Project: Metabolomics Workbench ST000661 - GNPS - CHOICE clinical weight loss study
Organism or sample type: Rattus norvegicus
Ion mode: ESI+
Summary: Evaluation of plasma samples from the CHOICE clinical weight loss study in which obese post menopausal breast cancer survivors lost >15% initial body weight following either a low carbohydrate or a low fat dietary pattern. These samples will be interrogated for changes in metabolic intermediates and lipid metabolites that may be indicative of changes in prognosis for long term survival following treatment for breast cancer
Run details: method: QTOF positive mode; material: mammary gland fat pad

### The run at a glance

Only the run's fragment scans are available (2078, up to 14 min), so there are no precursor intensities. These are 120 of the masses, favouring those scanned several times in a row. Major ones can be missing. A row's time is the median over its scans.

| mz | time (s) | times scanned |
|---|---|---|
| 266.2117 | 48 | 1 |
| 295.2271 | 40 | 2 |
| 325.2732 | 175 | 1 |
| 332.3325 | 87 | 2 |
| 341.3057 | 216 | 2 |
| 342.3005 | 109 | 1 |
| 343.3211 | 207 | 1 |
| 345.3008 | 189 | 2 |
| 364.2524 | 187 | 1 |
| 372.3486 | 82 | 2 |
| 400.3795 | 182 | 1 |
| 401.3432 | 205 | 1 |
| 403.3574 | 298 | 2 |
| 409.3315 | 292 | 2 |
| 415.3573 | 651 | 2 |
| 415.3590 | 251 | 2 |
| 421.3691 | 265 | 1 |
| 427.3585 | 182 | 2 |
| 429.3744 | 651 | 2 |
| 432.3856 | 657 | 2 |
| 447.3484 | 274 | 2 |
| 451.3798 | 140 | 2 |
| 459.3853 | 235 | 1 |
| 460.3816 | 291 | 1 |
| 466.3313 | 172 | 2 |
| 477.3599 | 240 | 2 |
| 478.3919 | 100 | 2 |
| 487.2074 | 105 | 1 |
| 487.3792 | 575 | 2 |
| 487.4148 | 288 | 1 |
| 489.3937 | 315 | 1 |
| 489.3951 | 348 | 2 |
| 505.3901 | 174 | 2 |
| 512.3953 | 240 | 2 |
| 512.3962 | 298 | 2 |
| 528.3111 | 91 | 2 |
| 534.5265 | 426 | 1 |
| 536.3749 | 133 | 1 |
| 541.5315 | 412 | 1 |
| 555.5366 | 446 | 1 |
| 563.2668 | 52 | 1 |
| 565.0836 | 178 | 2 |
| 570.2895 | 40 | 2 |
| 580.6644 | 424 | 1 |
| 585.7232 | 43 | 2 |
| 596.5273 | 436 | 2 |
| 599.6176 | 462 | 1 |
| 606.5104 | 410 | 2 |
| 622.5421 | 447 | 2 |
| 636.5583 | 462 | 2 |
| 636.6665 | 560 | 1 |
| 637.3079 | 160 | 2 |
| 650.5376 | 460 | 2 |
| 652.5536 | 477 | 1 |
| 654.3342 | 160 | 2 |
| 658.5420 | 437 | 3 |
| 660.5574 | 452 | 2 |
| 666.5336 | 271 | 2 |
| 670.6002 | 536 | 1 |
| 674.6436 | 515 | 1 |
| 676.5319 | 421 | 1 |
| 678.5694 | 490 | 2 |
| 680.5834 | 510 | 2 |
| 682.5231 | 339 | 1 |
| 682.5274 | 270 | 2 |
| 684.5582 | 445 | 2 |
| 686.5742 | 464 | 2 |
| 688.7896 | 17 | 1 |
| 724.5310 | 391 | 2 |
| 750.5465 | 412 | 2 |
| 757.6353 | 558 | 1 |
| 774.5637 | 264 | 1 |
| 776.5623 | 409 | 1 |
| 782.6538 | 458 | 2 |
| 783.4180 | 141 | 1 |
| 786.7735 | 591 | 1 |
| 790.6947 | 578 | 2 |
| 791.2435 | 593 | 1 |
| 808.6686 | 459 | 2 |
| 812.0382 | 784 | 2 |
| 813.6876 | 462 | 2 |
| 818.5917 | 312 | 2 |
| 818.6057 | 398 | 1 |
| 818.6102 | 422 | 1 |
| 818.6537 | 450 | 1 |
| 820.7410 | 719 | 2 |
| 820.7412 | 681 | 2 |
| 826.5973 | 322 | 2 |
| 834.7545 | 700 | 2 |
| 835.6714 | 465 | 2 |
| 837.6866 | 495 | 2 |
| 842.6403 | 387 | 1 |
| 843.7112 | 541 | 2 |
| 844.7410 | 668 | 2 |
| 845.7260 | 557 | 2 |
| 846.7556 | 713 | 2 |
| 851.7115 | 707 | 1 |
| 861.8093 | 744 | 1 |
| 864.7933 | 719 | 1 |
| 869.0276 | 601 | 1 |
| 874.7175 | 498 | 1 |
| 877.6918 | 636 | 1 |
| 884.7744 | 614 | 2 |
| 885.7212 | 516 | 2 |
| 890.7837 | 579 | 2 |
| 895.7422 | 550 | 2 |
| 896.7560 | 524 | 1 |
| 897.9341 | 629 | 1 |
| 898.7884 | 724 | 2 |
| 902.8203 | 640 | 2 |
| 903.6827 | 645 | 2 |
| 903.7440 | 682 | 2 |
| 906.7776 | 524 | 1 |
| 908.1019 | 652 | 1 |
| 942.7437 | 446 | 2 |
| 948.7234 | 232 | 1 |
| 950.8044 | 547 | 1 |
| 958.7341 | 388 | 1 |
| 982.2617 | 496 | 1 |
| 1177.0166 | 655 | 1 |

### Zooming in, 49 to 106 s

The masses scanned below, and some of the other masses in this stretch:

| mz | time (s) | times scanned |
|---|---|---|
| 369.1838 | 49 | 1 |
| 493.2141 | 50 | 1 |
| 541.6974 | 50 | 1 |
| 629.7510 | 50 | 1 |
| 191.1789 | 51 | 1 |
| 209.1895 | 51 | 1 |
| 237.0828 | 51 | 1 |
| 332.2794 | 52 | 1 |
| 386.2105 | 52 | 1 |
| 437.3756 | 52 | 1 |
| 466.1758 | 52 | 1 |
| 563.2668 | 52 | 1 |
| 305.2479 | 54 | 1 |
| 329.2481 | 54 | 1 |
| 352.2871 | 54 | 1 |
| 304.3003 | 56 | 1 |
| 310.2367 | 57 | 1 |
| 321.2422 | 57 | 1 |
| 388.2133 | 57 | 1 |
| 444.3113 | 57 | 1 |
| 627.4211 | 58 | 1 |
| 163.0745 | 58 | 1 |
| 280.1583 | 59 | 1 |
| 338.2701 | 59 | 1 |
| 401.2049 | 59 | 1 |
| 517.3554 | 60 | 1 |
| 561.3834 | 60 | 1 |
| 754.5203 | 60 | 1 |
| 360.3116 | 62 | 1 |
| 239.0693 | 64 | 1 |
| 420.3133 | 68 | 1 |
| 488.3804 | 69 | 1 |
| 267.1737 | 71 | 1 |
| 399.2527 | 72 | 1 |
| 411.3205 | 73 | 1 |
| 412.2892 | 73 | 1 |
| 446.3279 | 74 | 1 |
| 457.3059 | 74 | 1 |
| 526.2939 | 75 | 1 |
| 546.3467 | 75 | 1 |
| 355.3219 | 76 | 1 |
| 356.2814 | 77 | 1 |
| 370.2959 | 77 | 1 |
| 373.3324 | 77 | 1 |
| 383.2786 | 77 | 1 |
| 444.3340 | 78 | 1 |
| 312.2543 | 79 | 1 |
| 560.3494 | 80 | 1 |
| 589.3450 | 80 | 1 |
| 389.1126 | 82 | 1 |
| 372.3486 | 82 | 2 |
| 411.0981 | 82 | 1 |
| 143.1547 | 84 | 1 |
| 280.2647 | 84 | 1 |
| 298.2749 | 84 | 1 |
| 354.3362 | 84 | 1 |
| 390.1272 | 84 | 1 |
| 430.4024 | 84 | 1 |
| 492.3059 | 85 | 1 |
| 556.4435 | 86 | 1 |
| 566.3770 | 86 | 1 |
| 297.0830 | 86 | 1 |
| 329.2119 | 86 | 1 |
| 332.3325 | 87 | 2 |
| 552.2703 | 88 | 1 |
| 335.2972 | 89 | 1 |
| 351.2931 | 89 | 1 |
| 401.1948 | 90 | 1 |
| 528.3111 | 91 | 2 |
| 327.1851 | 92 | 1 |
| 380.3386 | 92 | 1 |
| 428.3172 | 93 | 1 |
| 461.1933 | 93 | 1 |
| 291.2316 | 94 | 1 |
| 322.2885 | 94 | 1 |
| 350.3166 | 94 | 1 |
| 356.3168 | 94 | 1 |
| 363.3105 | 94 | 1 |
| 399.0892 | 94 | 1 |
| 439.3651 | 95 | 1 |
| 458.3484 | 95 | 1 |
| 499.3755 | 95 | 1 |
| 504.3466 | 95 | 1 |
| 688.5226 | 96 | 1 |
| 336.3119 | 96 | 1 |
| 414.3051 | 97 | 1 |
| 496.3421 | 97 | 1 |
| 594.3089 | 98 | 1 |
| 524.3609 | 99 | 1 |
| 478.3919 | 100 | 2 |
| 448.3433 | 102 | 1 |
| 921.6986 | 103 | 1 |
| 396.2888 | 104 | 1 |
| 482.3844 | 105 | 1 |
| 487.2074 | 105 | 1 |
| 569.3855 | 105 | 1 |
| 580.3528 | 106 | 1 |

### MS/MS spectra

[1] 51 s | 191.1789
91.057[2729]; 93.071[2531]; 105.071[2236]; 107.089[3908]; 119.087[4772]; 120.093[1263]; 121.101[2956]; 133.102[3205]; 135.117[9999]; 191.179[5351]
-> Ion formula probably C14H23+. This scan alone may not settle the call.
Peak formulas, by exact mass: 105.071: C8H9+ | 119.087: C9H11+ | 120.093: C9H12+• | 121.101: C9H13+ | 133.102: C10H13+ | 135.117: C10H15+ | 191.179: C14H23+ precursor

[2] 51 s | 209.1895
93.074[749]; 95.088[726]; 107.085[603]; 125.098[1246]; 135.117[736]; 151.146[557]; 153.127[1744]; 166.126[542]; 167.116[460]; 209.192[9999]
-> Mass differences fit C4H8 to 153.127. Low-mass fragments fit 135.117 C10H15+, 107.085 C8H11+.

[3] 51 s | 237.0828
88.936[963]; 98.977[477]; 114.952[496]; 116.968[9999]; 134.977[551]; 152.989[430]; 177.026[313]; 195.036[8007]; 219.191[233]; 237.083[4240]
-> Reads as inorganic or metal-containing ion.

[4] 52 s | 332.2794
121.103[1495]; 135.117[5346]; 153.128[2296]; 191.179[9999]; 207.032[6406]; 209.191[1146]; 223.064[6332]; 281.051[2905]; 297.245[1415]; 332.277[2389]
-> No confident match or formula.

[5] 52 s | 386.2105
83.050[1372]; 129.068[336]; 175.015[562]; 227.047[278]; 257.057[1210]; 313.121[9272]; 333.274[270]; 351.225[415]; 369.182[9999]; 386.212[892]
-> Ion formula probably C19H33NO5P+.
Peak formulas, by exact mass: 83.050: C5H7O+ | 175.015: C6H8O4P+ | 257.057: C11H14O5P+ | 313.121: C15H22O5P+ | 369.182: C19H30O5P+ | 386.212: C19H33NO5P+ precursor

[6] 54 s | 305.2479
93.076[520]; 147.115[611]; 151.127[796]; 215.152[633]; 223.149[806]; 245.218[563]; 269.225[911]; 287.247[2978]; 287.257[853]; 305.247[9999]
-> Ion formula probably C20H33O2+.

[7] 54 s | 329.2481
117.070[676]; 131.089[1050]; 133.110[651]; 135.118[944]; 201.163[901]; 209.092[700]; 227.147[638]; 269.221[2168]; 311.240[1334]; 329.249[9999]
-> Ion formula C22H33O2+; adduct and structure open.

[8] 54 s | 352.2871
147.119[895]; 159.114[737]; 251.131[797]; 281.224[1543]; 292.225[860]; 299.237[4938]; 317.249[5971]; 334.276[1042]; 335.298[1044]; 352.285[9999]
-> Ion formula C21H38NO3+; adduct and structure open.
Peak formulas, by exact mass: 299.237: C21H31O+ | 317.249: C21H33O2+ | 334.276: C21H36NO2+ | 352.285: C21H38NO3+ precursor
Candidates, with the chance of each: CC(=O)C1(O)CCC2C3CCC4CC(O)CCC4(C)C3CCC21C as [M+NH4]+ (14%) | 5alpha-pregnan-3alpha,11beta-diol-20-one, CC(=O)C1CCC2C3CCC4CC(O)CCC4(C)C3C(O)CC12C as [M+NH4]+ (8%) | CC(O)C1CCC2(N)C3CCC4CC(O)CCC4(C)C3CC(O)C12C as [M+H]+ (5%) | other (73%)

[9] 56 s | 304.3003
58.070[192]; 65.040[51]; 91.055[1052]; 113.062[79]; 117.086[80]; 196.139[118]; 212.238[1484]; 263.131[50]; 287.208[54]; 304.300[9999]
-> [M]+ of C21H38N: Benzododecinium, CCCCCCCCCCCC[N+](C)(C)Cc1ccccc1, or an isomer much like it.
Peak formulas, by exact mass: 91.055: C7H7+ | 212.238: C14H30N+ | 304.300: C21H38N+ precursor

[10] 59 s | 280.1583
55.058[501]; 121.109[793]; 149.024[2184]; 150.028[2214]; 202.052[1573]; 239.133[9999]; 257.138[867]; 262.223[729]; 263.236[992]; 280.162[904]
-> Candidate ion formulas, none certain: C12H26NO4S+, score 0.12.

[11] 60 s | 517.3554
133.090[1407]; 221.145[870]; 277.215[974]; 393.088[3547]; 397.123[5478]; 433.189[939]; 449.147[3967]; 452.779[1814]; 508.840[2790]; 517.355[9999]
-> No annotation.

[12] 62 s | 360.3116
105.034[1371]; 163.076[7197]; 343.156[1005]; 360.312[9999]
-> Ion formula probably C20H42NO4+. This spectrum alone may not be enough to confirm it.

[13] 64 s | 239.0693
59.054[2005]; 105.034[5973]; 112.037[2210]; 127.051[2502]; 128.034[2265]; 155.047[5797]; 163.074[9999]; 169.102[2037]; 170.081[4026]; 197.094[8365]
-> No annotation.

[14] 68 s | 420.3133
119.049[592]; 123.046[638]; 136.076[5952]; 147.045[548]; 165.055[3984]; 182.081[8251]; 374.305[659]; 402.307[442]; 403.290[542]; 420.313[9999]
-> [M+H]+, C25H41NO4, CCCCCCCCCCCCCCCC(=O)NC(Cc1ccc(O)cc1)C(=O)O, Tyr-C16:0 [level 2] The spectrum does not place double bonds or branches.
Peak formulas, by exact mass: 119.049: C8H7O+ | 136.076: C8H10NO+ | 147.045: C9H7O2+ | 165.055: C9H9O3+ | 182.081: C9H12NO3+ | 420.313: C25H42NO4+ precursor

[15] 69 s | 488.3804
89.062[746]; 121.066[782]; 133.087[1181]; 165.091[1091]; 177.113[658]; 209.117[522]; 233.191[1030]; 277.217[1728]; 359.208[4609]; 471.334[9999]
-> Low-mass fragments fit 133.087 C6H13O3+, 121.066 C8H9O+.

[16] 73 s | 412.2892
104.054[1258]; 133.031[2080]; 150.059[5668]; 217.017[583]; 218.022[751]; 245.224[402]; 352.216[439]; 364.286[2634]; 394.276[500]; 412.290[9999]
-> Ion C23H42NO3S+, likely [M+H]+ of C23H41NO3S; structure open. Class: Carboxylic acids and derivatives.
Peak formulas, by exact mass: 104.054: C4H10NS+ | 133.031: C5H9O2S+ | 150.059: C5H12NO2S+ | 364.286: C22H38NO3+ | 412.290: C23H42NO3S+ precursor

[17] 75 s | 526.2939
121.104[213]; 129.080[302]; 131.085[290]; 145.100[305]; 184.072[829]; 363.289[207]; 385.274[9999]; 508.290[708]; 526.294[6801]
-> Ion formula C27H45NO7P+; adduct and structure open.
Peak formulas, by exact mass: 385.274: C25H37O3+ | 526.294: C27H45NO7P+ precursor

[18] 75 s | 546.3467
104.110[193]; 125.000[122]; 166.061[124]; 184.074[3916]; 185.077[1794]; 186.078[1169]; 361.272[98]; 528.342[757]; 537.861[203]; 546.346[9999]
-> A weak lead: LPC 20:4, C28H50NO7P, [M+H]+. The selected precursor is its M+2 isotope peak.

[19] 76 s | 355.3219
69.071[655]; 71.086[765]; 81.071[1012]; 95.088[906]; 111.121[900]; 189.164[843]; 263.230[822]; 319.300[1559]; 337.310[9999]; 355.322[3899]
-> Ion formula C22H43O3+; adduct and structure open.
Peak formulas, by exact mass: 71.086: C5H11+ | 81.071: C6H9+ | 189.164: C14H21+ | 319.300: C22H39O+ | 337.310: C22H41O2+ | 355.322: C22H43O3+ precursor

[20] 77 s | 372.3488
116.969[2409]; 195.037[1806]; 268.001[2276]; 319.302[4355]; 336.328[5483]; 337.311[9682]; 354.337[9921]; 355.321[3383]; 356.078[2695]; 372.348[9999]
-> Ion formula C22H46NO3+; adduct and structure open.
Peak formulas, by exact mass: 319.302: C22H39O+ | 336.328: C22H42NO+ | 337.311: C22H41O2+ | 354.337: C22H44NO2+ | 355.321: C22H43O3+ | 372.348: C22H46NO3+ precursor

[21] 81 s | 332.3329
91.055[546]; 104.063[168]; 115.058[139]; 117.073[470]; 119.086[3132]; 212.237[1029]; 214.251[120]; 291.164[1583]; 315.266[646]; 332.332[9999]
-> Ion formula C23H42N+; adduct and structure open.
Peak formulas, by exact mass: 91.055: C7H7+ | 119.086: C9H11+ | 212.237: C14H30N+ | 332.332: C23H42N+ precursor

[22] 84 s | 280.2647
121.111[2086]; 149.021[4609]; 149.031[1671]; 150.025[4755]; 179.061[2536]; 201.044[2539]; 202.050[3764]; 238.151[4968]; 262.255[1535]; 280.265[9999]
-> Ion formula probably C18H34NO+.

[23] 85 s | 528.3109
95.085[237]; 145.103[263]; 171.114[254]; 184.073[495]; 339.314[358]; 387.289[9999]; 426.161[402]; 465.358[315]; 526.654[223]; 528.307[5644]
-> [M+H]+ of LPE 22:5, C27H46NO7P (rule-based lipid annotation). Double-bond position and branching are not determined.
Peak formulas, by exact mass: 387.289: C25H39O3+ | 528.307: C27H47NO7P+ precursor

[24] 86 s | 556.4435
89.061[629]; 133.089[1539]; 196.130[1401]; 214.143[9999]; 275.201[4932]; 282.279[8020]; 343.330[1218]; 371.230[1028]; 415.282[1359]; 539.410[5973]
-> Ion formula probably C28H62NO9+.
Peak formulas, by exact mass: 214.143: C11H20NO3+ | 275.201: C18H27O2+ | 282.279: C18H36NO+ | 371.230: C16H35O9+

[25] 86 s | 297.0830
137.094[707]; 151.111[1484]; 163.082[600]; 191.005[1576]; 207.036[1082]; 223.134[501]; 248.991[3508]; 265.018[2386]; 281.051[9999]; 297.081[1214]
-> Reads as siloxane background ion.

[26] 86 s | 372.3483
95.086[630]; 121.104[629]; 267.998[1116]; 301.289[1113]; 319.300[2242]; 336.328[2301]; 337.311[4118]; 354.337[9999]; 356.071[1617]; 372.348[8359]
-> Ion formula C22H46NO3+; adduct and structure open.
Peak formulas, by exact mass: 95.086: C7H11+ | 301.289: C22H37+ | 319.300: C22H39O+ | 336.328: C22H42NO+ | 337.311: C22H41O2+ | 354.337: C22H44NO2+ | 372.348: C22H46NO3+ precursor

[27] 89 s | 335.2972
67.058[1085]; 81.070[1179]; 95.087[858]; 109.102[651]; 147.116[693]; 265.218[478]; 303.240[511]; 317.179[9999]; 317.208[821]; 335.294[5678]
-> Ion formula probably C22H39O2+. This scan alone may not settle the call.

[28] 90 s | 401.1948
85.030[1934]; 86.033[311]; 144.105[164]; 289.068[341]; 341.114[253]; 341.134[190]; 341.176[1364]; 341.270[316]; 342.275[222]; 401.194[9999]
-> Ion C21H30NaO6+, likely [M+Na]+ of C21H30O6; structure open.

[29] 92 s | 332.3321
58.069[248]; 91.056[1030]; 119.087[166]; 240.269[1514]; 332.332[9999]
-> [M]+ of C23H42N: Benzyl-dimethyl-tetradecylammonium, CCCCCCCCCCCCCC[N+](C)(C)Cc1ccccc1, or an isomer much like it. Class: Benzene and substituted derivatives.
Peak formulas, by exact mass: 119.087: C9H11+ | 240.269: C16H34N+ | 332.332: C23H42N+ precursor

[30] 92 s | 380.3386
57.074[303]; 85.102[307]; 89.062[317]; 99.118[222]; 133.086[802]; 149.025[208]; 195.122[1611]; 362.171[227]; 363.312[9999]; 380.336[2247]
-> Likely 3,6,9,12-Tetraoxatetracosan-1-ol, CCCCCCCCCCCCOCCOCCOCCOCCO or a close isomer (C20H42O5, [M+NH4]+). Class: Organooxygen compounds. This scan alone may not settle the call.
Peak formulas, by exact mass: 195.122: C8H19O5+ | 363.312: C20H43O5+ | 380.336: C20H46NO5+ precursor

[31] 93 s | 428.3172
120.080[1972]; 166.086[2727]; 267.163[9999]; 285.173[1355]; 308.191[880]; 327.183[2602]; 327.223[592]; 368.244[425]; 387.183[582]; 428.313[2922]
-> Ion C27H42NO3+, likely [M+H]+ of C27H41NO3; structure open.
Peak formulas, by exact mass: 166.086: C9H12NO2+ | 267.163: C18H21NO+• | 285.173: C18H23NO2+• | 428.313: C27H42NO3+ precursor

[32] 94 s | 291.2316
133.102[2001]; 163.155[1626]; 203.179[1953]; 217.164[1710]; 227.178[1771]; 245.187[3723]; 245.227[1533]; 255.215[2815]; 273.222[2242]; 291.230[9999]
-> Mass differences fit H2O to 273.222, CH2O2 to 245.227. Low-mass fragments fit 133.102 C10H13+.

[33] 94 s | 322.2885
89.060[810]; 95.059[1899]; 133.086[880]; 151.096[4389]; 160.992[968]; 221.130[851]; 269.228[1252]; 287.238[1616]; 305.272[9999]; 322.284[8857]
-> Low-mass fragments fit 89.060 C4H9O2+.

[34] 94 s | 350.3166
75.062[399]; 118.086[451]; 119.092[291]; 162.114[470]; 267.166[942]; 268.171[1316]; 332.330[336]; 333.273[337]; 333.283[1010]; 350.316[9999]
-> Low-mass fragments fit 118.086 C5H12NO2+.

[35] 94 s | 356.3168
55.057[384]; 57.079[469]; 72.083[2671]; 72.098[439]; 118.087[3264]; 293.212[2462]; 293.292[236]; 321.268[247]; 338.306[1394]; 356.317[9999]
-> Ion formula probably C21H42NO3+.

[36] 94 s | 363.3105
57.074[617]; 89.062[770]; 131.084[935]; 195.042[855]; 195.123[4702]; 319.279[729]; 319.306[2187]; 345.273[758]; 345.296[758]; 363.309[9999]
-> Ion C20H43O5+, likely [M+H]+ of C20H42O5; structure open.

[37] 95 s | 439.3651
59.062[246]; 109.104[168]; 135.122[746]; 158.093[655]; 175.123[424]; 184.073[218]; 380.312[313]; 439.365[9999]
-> Ion formula probably C24H47N4O3+.

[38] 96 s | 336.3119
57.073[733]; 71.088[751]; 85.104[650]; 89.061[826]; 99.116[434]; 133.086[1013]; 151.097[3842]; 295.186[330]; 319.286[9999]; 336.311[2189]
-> [M+NH4]+ of C18H38O4; a weak lead is Triethylene Glycol Monododecyl Ether, CCCCCCCCCCCCOCCOCCOCCO or something close to it.
Peak formulas, by exact mass: 99.116: C7H15+ | 151.097: C6H15O4+ | 319.286: C18H39O4+ | 336.311: C18H42NO4+ precursor

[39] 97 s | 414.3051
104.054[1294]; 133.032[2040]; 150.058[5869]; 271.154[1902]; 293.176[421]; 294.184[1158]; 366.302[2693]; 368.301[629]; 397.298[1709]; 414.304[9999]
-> A weak lead: FA 18:1 amide of methionine, C23H43NO3S, [M+H]+.
Peak formulas, by exact mass: 104.054: C4H10NS+ | 133.032: C5H9O2S+ | 150.058: C5H12NO2S+ | 366.302: C22H40NO3+ | 368.301: C22H42NOS+ | 414.304: C23H44NO3S+ precursor

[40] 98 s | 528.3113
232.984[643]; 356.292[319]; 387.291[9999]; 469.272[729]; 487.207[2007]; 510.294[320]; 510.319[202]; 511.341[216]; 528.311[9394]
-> lysophosphatidylethanolamine; LPE 22:5; C27H46NO7P; [M+H]+. The chain is known only by its carbons and double bonds.
Peak formulas, by exact mass: 232.984: C7H6O7P+ | 387.291: C25H39O3+ | 469.272: C25H42O6P+ | 528.311: C27H47NO7P+ precursor

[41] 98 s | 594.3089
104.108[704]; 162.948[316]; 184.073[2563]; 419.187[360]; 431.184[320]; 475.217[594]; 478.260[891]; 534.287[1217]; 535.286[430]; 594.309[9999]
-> Mass differences fit C2H4O2 to 534.287. Low-mass fragments fit 104.108 C5H14NO+.

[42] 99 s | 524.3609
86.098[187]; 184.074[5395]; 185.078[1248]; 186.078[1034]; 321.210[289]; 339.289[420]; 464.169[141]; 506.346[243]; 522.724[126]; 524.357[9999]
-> Ion formula probably C26H53NO7P+. The selected precursor is its M+2 isotope peak.

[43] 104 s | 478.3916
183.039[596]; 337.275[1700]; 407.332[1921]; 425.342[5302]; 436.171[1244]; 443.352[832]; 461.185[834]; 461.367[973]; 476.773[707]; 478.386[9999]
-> Candidate ion formulas, none certain: C29H52NO4+, score 0.84. If C29H52NO4+: fragments: 443.352 C29H47O3+, 425.342 C29H45O2+, 407.332 C29H43O+, 337.275 C21H37O3+.

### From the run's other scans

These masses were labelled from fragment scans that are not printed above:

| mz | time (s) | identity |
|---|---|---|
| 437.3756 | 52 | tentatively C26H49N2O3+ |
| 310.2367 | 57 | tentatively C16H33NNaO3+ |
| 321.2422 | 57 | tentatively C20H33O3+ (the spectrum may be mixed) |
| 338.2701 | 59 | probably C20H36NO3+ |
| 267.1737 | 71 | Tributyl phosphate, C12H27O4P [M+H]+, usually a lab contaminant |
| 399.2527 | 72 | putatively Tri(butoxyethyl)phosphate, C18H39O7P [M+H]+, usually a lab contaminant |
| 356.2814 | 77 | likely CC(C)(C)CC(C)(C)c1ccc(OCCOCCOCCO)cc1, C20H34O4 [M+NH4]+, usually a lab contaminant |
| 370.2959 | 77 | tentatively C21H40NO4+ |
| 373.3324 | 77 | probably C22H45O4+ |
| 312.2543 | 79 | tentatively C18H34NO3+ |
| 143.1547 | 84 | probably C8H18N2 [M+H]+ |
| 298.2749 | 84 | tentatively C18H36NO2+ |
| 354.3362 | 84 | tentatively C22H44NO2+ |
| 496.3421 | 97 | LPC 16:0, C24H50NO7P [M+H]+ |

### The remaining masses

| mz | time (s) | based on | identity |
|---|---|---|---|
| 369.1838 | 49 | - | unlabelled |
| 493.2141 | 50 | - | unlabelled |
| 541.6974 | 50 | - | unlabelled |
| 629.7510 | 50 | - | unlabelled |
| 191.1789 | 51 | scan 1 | tentatively C14H23+ |
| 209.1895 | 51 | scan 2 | unlabelled |
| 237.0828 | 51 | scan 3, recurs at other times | probably an inorganic or metal-containing ion (perhaps background, or a peak's tail) |
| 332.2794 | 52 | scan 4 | unlabelled |
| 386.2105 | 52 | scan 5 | tentatively C19H33NO5P+ |
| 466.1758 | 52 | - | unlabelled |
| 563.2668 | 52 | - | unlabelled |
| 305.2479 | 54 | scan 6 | tentatively C20H33O2+ |
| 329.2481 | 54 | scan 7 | probably C22H33O2+ |
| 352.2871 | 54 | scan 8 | C21H38NO3+ |
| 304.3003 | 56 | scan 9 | Benzododecinium or an isomer, C21H38N [M]+, usually a lab contaminant |
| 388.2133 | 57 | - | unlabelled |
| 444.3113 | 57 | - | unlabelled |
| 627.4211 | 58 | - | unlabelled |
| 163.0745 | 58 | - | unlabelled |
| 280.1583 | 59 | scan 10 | unlabelled |
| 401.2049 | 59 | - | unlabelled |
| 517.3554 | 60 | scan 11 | unlabelled |
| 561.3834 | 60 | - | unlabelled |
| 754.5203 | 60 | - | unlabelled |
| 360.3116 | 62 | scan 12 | tentatively C20H42NO4+ |
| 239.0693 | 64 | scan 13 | unlabelled |
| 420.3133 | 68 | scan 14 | putatively Tyr-C16:0 or an isomer, C25H41NO4 [M+H]+ |
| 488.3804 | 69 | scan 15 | unlabelled |
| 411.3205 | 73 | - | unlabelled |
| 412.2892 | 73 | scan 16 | probably C23H41NO3S [M+H]+ |
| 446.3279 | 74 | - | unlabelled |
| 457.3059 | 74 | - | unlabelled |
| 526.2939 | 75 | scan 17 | C27H45NO7P+ |
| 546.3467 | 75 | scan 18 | perhaps an isotope peak of C28H51NO7P+ |
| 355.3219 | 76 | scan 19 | C22H43O3+ |
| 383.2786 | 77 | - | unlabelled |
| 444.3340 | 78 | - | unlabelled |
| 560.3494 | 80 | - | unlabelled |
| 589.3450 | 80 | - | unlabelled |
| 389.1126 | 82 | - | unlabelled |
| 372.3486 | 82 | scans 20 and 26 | C22H46NO3+ |
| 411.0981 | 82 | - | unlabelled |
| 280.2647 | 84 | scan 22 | tentatively C18H34NO+ |
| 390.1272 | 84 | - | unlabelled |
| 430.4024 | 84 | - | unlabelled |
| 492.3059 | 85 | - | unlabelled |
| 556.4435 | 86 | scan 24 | tentatively C28H62NO9+ |
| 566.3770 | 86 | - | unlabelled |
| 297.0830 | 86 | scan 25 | probably a siloxane background ion |
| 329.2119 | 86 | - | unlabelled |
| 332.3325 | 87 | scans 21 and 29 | Benzyl-dimethyl-tetradecylammonium or an isomer, C23H42N [M]+, usually a lab contaminant |
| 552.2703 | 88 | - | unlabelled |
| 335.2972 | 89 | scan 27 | tentatively C22H39O2+ |
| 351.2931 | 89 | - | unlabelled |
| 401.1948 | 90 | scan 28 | probably C21H30O6 [M+Na]+ |
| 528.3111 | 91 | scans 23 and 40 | LPE 22:5, C27H46NO7P [M+H]+ |
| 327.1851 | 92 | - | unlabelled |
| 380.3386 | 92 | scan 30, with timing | probably [M+NH4]+ of the molecule that gives 363.3105 (C20H42O5) |
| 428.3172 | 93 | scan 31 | probably C27H41NO3 [M+H]+ |
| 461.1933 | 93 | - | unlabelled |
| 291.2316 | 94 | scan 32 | unlabelled |
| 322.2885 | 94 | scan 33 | unlabelled |
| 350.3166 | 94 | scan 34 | unlabelled |
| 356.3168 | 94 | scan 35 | tentatively C21H42NO3+ |
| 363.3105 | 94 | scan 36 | probably C20H42O5 [M+H]+ |
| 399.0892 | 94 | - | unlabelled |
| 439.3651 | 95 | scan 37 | tentatively C24H47N4O3+ |
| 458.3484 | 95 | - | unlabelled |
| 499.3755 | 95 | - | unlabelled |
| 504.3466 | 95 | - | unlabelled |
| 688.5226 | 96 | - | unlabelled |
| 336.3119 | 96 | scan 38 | tentatively Triethylene Glycol Monododecyl Ether or an isomer, C18H38O4 [M+NH4]+, usually a lab contaminant |
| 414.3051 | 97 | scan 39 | tentatively FA 18:1 amide of methionine, C23H43NO3S [M+H]+ |
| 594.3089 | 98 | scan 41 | unlabelled |
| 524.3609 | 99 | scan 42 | perhaps an isotope peak of C26H53NO7P+ |
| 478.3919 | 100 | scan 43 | unlabelled |
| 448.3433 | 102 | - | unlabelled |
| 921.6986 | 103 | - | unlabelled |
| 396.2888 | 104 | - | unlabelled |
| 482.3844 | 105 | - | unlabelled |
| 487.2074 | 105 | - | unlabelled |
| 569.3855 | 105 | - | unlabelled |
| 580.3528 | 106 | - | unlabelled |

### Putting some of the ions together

- At 94 s, 2 masses probably come from one molecule, C20H42O5: 363.3105 [M+H]+ and 380.3386 [M+NH4]+.